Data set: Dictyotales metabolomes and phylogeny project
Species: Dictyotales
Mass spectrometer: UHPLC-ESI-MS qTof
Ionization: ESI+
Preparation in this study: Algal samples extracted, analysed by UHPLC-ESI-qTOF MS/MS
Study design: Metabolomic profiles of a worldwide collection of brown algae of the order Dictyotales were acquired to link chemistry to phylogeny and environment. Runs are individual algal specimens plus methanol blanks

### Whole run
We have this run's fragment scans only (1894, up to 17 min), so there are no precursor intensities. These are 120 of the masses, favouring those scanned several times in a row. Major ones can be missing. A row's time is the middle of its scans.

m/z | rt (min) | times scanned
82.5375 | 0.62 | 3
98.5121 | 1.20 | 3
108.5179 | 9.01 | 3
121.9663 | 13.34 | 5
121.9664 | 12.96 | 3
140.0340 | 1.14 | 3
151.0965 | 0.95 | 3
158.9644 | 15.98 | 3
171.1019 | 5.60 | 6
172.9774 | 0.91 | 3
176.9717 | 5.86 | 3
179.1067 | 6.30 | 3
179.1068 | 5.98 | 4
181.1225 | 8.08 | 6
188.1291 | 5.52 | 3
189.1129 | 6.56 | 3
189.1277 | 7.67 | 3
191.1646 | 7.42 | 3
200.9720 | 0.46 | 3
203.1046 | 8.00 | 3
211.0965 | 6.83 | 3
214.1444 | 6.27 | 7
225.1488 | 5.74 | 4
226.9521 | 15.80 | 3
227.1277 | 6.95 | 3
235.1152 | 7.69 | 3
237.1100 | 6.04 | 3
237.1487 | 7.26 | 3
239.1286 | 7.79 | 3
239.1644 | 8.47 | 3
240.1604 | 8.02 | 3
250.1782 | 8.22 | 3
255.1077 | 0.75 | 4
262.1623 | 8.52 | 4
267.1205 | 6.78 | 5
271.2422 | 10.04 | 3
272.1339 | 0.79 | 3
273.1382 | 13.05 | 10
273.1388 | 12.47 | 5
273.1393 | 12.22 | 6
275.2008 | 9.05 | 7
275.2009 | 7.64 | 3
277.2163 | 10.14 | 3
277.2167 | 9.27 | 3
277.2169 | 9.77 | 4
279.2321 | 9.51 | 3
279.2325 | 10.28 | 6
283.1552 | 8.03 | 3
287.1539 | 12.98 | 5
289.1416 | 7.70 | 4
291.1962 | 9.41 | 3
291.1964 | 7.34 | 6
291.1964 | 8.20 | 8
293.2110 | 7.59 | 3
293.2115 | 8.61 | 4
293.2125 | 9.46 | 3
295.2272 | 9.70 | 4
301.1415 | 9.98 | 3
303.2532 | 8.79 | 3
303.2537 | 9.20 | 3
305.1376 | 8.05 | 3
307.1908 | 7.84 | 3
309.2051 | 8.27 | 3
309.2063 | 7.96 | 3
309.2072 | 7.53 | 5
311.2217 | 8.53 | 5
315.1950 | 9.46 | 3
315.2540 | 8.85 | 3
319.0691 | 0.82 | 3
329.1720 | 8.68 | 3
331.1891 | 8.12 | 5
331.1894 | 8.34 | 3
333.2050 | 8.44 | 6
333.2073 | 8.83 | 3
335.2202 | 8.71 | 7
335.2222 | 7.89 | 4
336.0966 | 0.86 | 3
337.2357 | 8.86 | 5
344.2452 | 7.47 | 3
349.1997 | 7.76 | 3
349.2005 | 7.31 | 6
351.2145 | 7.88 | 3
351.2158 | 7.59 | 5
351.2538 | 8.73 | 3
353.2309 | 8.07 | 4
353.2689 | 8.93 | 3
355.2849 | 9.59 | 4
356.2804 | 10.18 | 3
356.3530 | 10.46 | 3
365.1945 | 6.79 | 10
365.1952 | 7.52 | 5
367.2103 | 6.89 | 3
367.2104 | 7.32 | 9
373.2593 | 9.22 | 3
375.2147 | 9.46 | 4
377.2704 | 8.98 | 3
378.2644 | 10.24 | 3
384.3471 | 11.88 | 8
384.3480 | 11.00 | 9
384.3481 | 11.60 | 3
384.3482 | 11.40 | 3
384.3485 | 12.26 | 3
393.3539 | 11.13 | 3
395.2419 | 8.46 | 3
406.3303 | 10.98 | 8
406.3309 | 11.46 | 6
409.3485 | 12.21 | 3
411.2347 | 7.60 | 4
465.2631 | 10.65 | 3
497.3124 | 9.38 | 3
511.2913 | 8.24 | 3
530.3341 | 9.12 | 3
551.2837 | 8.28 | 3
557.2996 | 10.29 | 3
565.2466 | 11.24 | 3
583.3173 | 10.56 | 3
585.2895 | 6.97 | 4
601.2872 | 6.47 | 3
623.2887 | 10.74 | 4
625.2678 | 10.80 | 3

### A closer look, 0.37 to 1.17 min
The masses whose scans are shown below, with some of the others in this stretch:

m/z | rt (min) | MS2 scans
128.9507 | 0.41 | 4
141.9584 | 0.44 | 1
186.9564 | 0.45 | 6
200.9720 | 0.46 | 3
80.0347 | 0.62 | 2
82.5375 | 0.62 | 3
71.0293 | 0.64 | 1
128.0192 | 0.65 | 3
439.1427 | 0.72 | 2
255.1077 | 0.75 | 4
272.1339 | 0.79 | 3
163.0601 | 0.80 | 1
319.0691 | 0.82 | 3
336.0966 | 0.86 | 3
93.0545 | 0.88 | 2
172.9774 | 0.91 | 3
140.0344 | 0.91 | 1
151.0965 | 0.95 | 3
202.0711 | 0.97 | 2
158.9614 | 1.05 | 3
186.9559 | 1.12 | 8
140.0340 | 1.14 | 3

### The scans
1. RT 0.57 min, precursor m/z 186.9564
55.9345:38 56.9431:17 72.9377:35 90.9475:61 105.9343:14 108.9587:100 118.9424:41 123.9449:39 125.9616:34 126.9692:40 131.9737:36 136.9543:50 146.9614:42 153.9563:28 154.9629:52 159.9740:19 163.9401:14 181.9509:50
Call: Likely inorganic or metal-containing ion. Estimated probability 0.80.

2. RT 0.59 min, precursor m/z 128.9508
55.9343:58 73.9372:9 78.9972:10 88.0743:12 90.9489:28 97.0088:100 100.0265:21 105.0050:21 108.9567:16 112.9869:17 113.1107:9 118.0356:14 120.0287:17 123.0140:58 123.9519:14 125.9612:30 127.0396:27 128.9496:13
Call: Tentative composition C2H3Cl2O2+. A better scan would help confirm this. Much of the strong signal is not assigned to this ion.

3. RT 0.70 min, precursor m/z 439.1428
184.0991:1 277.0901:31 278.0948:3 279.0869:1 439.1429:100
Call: Likely formula C15H28O13 ([M+Na]+, ion C15H28NaO13+). A better scan would help confirm this. Estimated probability 0.80.
Peaks: m/z 277.0901 C9H18NaO8+; m/z 439.1429 C15H28NaO13+ (precursor)

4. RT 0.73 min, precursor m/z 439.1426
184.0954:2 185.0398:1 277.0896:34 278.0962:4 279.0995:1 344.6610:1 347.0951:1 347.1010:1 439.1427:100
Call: Likely formula C15H28O13 ([M+Na]+, ion C15H28NaO13+). Estimated probability 0.86.
Peaks: m/z 277.0896 C9H18NaO8+; m/z 439.1427 C15H28NaO13+ (precursor)

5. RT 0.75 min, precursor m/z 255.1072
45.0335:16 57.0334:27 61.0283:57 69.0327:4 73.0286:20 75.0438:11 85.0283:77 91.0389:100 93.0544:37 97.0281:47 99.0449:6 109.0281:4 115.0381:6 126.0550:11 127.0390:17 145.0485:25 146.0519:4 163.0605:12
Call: Likely formula C9H18O8 ([M+H]+, ion C9H19O8+). Estimated probability 0.99. Class: Glycerolipids.
Candidates for C9H18O8 [M+H]+, with the chance of each: OCC(O)COC1OC(CO)C(O)C(O)C1O: 0.45; 2-(alpha-galactosyl)glycerol, OCC(CO)OC1OC(CO)C(O)C(O)C1O: 0.22; OCC(CO)OC1(O)COC(CO)C(O)C1O: 0.05; other: 0.28
Peaks: m/z 45.0335 C2H5O+; m/z 57.0334 C3H5O+; m/z 61.0283 C2H5O2+; m/z 69.0327 C4H5O+; m/z 73.0286 C3H5O2+; m/z 75.0438 C3H7O2+; m/z 85.0283 C4H5O2+; m/z 91.0389 C3H7O3+; m/z 93.0544 C3H9O3+; m/z 97.0281 C5H5O2+; m/z 99.0449 C5H7O2+; m/z 109.0281 C6H5O2+; m/z 115.0381 C5H7O3+; m/z 127.0390 C6H7O3+; m/z 163.0605 C6H11O5+ loss of C3H8O3

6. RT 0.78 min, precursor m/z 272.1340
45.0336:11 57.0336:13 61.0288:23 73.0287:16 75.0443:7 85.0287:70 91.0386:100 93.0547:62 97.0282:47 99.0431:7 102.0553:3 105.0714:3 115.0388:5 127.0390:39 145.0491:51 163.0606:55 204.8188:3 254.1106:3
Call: Appears at about the same time as scan 5, and together they fit one molecule, C9H18O8, as [M+H]+ there and [M+NH4]+ here. [M+NH4]+ of C9H18O8; a weak lead is 2-(alpha-galactosyl)glycerol, OCC(CO)OC1OC(CO)C(O)C(O)C1O or something close to it. Estimated probability 0.60.
Peaks: m/z 45.0336 C2H5O+; m/z 57.0336 C3H5O+; m/z 61.0288 C2H5O2+; m/z 73.0287 C3H5O2+; m/z 75.0443 C3H7O2+; m/z 85.0287 C4H5O2+; m/z 91.0386 C3H7O3+; m/z 93.0547 C3H9O3+; m/z 97.0282 C5H5O2+; m/z 115.0388 C5H7O3+; m/z 127.0390 C6H7O3+; m/z 145.0491 C6H9O4+; m/z 163.0606 C6H11O5+

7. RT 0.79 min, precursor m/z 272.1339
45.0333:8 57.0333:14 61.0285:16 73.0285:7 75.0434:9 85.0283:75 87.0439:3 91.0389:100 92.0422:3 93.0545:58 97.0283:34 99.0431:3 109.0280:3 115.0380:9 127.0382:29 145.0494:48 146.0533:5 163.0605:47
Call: Appears at about the same time as scan 5, and the two masses fit one molecule, C9H18O8, as [M+H]+ there and [M+NH4]+ here. [M+NH4]+ of C9H18O8; a weak lead is 2-(alpha-galactosyl)glycerol, OCC(CO)OC1OC(CO)C(O)C(O)C1O or something close to it. Estimated probability 0.60. Class: Glycerolipids.
Peaks: m/z 45.0333 C2H5O+; m/z 57.0333 C3H5O+; m/z 61.0285 C2H5O2+; m/z 73.0285 C3H5O2+; m/z 75.0434 C3H7O2+; m/z 85.0283 C4H5O2+; m/z 91.0389 C3H7O3+; m/z 93.0545 C3H9O3+; m/z 97.0283 C5H5O2+; m/z 127.0382 C6H7O3+; m/z 145.0494 C6H9O4+; m/z 163.0605 C6H11O5+

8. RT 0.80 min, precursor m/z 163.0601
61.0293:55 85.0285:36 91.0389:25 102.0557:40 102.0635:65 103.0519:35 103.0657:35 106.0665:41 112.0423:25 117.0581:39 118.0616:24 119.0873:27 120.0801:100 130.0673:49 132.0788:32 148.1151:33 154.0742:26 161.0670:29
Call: By mass alone: 102.0557 C4H8NO2+, 91.0389 C3H7O3+, 85.0285 C4H5O2+. No confident formula. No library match.

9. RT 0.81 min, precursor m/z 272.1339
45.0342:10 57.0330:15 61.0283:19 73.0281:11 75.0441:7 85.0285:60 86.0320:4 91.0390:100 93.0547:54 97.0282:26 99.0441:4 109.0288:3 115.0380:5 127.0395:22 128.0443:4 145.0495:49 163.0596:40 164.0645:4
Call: Comes out with scan 5, and the two masses fit one molecule, C9H18O8, as [M+H]+ there and [M+NH4]+ here. [M+NH4]+ of C9H18O8; a weak lead is 2-(alpha-galactosyl)glycerol, OCC(CO)OC1OC(CO)C(O)C(O)C1O or something close to it. Estimated probability 0.60.
Peaks: m/z 45.0342 C2H5O+; m/z 57.0330 C3H5O+; m/z 61.0283 C2H5O2+; m/z 73.0281 C3H5O2+; m/z 75.0441 C3H7O2+; m/z 85.0285 C4H5O2+; m/z 91.0390 C3H7O3+; m/z 93.0547 C3H9O3+; m/z 97.0282 C5H5O2+; m/z 99.0441 C5H7O2+; m/z 127.0395 C6H7O3+; m/z 145.0495 C6H9O4+; m/z 163.0596 C6H11O5+

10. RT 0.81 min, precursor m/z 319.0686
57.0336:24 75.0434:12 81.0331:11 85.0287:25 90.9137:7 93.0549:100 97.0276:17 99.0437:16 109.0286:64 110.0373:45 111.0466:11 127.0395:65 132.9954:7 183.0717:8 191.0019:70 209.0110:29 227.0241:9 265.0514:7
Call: Likely formula C9H18O10S ([M+H]+, ion C9H19O10S+). Estimated probability 0.94.
Candidates for C9H18O10S [M+H]+, with the chance of each: O=S(=O)(O)CC1OC(OCC(O)CO)C(O)C(O)C1O: 0.48; O=S(=O)(O)CC1OC(OC(CO)CO)C(O)C(O)C1O: 0.12; other: 0.40
Peaks: m/z 57.0336 C3H5O+; m/z 75.0434 C3H7O2+; m/z 81.0331 C5H5O+; m/z 85.0287 C4H5O2+; m/z 93.0549 C3H9O3+; m/z 97.0276 C5H5O2+; m/z 99.0437 C5H7O2+; m/z 109.0286 C6H5O2+; m/z 110.0373 C6H6O2+•; m/z 127.0395 C6H7O3+; m/z 132.9954 C4H5O3S+; m/z 191.0019 C6H7O5S+; m/z 209.0110 C6H9O6S+

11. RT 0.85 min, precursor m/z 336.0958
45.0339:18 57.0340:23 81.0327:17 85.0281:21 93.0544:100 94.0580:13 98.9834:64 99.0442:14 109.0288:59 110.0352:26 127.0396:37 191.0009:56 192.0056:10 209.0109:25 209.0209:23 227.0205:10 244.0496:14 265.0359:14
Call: Comes out with scan 10, and the two masses fit one molecule, C9H18O10S, as [M+H]+ there and [M+NH4]+ here. [M+NH4]+ of C9H18O10S; a weak lead is O=S(=O)(O)CC1OC(OCC(O)CO)C(O)C(O)C1O or something close to it. Estimated probability 0.51.
Candidates for C9H18O10S [M+NH4]+, with the chance of each: O=S(=O)(O)CC1OC(OCC(O)CO)C(O)C(O)C1O: 0.44; O=S(=O)(O)CC1OC(OC(CO)CO)C(O)C(O)C1O: 0.09; other: 0.47
Peaks: m/z 45.0339 C2H5O+; m/z 57.0340 C3H5O+; m/z 81.0327 C5H5O+; m/z 85.0281 C4H5O2+; m/z 93.0544 C3H9O3+; m/z 99.0442 C5H7O2+; m/z 109.0288 C6H5O2+; m/z 127.0396 C6H7O3+; m/z 191.0009 C6H7O5S+; m/z 209.0109 C6H9O6S+; m/z 244.0496 C6H14NO7S+ loss of C3H8O3

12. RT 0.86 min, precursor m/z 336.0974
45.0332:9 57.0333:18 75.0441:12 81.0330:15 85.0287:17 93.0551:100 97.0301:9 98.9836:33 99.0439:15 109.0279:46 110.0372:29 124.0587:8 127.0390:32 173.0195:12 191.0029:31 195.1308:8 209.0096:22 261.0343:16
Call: Elutes with scan 10, and the two masses fit one molecule, C9H18O10S, as [M+H]+ there and [M+NH4]+ here. [M+NH4]+ of C9H18O10S; a weak lead is O=S(=O)(O)CC1OC(OCC(O)CO)C(O)C(O)C1O or something close to it. Estimated probability 0.62.
Peaks: m/z 45.0332 C2H5O+; m/z 57.0333 C3H5O+; m/z 75.0441 C3H7O2+; m/z 81.0330 C5H5O+; m/z 85.0287 C4H5O2+; m/z 93.0551 C3H9O3+; m/z 99.0439 C5H7O2+; m/z 109.0279 C6H5O2+; m/z 110.0372 C6H6O2+•; m/z 127.0390 C6H7O3+

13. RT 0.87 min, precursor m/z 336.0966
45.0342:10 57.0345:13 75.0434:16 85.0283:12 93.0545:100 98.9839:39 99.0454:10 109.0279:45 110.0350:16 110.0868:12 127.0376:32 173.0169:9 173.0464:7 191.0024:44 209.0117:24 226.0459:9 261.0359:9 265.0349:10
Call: Appears at about the same time as scan 10, and the two masses fit one molecule, C9H18O10S, as [M+H]+ there and [M+NH4]+ here. [M+NH4]+ of C9H18O10S; a weak lead is O=S(=O)(O)CC1OC(OCC(O)CO)C(O)C(O)C1O or something close to it. A better scan would help confirm this. Estimated probability 0.62.
Peaks: m/z 45.0342 C2H5O+; m/z 57.0345 C3H5O+; m/z 75.0434 C3H7O2+; m/z 85.0283 C4H5O2+; m/z 93.0545 C3H9O3+; m/z 109.0279 C6H5O2+; m/z 209.0117 C6H9O6S+

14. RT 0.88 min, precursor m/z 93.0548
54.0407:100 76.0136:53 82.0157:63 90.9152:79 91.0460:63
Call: Tentative composition C3H9O3+. Much of the strong signal is not assigned to this ion.

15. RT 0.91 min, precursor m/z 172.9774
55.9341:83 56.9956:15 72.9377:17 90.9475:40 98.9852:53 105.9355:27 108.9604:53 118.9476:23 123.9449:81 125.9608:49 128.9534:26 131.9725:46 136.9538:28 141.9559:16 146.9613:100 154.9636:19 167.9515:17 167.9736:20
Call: Likely inorganic or metal-containing ion. Estimated probability 0.80.

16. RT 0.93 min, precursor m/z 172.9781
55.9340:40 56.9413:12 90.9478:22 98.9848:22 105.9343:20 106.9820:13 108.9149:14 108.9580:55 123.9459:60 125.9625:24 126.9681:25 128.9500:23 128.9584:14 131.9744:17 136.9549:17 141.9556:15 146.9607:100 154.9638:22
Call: Likely inorganic or metal-containing ion. Estimated probability 0.80.

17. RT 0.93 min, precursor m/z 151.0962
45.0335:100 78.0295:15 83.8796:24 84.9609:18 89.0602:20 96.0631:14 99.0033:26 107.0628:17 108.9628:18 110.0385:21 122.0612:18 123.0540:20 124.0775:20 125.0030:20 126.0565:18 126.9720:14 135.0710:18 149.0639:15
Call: Tentative composition C6H15O4+. Much of the strong signal is not assigned to this ion.

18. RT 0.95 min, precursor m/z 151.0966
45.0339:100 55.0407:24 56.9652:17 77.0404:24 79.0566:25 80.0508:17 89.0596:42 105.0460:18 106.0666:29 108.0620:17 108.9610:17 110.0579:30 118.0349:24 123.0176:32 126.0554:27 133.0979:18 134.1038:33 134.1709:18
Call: Composition C6H15O4+; not identified further. Much of the strong signal is not assigned to this ion.

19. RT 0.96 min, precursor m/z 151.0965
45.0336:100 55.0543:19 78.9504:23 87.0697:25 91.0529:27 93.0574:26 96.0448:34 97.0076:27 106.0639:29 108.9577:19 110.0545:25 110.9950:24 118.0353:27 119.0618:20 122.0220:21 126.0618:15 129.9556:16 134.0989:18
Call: Composition C6H15O4+; not identified further. Much of the strong signal is not assigned to this ion.

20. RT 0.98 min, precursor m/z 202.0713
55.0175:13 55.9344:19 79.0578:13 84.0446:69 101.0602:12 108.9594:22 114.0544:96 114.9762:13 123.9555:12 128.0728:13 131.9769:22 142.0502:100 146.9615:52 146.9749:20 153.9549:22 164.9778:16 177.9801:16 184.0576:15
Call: Composition C8H12NO5+; not identified further. Much of the strong signal is not assigned to this ion.

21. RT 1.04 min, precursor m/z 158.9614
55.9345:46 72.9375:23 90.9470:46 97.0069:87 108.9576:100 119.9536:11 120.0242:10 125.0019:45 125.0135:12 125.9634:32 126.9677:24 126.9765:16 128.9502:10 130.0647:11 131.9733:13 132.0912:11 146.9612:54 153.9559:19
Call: Likely salt cluster ion. Estimated probability 0.80.

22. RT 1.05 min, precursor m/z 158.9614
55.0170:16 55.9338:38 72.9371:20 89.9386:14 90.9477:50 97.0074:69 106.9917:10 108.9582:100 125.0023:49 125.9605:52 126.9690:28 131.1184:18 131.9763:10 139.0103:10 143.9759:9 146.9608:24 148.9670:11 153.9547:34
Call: Likely salt cluster ion. Estimated probability 0.80.

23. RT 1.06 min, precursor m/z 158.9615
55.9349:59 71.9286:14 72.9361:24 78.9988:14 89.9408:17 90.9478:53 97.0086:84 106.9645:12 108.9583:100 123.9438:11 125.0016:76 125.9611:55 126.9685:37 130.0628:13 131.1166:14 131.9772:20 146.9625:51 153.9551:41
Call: Likely salt cluster ion. Estimated probability 0.80.

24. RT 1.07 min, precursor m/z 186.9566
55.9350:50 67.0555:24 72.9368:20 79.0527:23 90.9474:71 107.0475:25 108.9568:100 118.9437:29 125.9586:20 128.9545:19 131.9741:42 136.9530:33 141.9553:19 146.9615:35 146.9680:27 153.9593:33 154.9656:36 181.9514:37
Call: Likely inorganic or metal-containing ion. Estimated probability 0.65.

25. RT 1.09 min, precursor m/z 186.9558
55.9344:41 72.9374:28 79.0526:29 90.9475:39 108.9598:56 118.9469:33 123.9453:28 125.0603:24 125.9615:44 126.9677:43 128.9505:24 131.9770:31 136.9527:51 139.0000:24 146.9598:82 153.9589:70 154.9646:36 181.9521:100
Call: Likely inorganic or metal-containing ion. Estimated probability 0.65.

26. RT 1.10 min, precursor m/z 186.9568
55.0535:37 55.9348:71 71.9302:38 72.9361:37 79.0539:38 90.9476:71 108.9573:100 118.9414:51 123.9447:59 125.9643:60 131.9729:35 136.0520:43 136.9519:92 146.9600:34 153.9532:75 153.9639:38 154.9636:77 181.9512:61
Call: Likely inorganic or metal-containing ion. Estimated probability 0.80.

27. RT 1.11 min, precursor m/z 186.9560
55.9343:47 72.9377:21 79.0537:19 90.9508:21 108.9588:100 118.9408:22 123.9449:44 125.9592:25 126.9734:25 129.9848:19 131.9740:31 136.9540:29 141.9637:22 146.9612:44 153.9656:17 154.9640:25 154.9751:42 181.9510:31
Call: Likely inorganic or metal-containing ion. Estimated probability 0.80.

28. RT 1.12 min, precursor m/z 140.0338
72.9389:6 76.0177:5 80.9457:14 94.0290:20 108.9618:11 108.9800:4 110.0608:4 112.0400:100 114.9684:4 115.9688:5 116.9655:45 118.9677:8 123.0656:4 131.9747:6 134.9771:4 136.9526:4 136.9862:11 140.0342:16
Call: Tentative composition C6H6NO3+. Estimated probability 0.61.
Peaks: m/z 94.0290 C5H4NO+ loss of CH2O2; m/z 112.0400 C5H6NO2+ loss of CO; m/z 140.0342 C6H6NO3+ (precursor)

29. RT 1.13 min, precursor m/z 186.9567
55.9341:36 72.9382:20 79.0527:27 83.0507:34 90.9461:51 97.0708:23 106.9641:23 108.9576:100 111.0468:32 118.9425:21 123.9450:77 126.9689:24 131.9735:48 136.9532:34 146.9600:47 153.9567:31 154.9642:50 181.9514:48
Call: Likely inorganic or metal-containing ion. Estimated probability 0.80.

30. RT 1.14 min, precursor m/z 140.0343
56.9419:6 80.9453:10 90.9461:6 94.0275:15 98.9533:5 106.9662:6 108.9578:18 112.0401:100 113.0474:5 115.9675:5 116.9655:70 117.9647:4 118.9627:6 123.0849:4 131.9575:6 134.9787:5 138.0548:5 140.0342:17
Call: Likely formula C6H5NO3 ([M+H]+, ion C6H6NO3+).

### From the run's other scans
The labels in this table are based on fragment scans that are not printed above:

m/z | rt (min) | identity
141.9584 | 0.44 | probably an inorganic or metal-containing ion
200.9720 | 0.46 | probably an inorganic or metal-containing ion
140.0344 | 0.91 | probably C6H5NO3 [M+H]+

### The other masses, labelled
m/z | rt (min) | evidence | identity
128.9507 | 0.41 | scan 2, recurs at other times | tentatively C2H3Cl2O2+ (the spectrum may be mixed) (perhaps background, or a peak's tail)
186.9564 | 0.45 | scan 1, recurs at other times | probably an inorganic or metal-containing ion (perhaps background, or a peak's tail)
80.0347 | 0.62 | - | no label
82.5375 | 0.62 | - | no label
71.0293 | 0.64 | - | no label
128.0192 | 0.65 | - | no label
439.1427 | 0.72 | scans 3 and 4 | probably C15H28O13 [M+Na]+
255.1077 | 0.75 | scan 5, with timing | probably [M+H]+ of the molecule that gives 272.1339 (tentatively 2-(alpha-galactosyl)glycerol or an isomer)
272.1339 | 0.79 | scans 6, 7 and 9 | tentatively 2-(alpha-galactosyl)glycerol or an isomer, C9H18O8 [M+NH4]+
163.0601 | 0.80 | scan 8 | no label
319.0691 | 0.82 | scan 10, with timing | probably [M+H]+ of the molecule that gives 336.0966 (tentatively O=S(=O)(O)CC1OC(OCC(O)CO)C(O)C(O)C1O or an isomer)
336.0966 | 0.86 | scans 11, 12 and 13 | tentatively O=S(=O)(O)CC1OC(OCC(O)CO)C(O)C(O)C1O or an isomer, C9H18O10S [M+NH4]+
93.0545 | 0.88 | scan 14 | tentatively C3H9O3+ (the spectrum may be mixed)
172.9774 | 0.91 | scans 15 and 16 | probably an inorganic or metal-containing ion
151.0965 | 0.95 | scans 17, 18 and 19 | tentatively C6H15O4+ (the spectrum may be mixed)
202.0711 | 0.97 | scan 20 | probably C8H12NO5+ (the spectrum may be mixed)
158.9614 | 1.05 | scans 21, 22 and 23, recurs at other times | probably a salt cluster ion (perhaps background, or a peak's tail)
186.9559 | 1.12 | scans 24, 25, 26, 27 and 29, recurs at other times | probably an inorganic or metal-containing ion (perhaps background, or a peak's tail)
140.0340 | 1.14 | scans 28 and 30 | probably C6H5NO3 [M+H]+

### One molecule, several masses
- At 0.79 min, 2 masses probably come from one molecule, tentatively 2-(alpha-galactosyl)glycerol or an isomer (C9H18O8): 272.1339 [M+NH4]+ and 255.1077 [M+H]+.
- At 0.86 min, 2 masses probably come from one molecule, tentatively O=S(=O)(O)CC1OC(OCC(O)CO)C(O)C(O)C1O or an isomer (C9H18O10S): 336.0966 [M+NH4]+ and 319.0691 [M+H]+.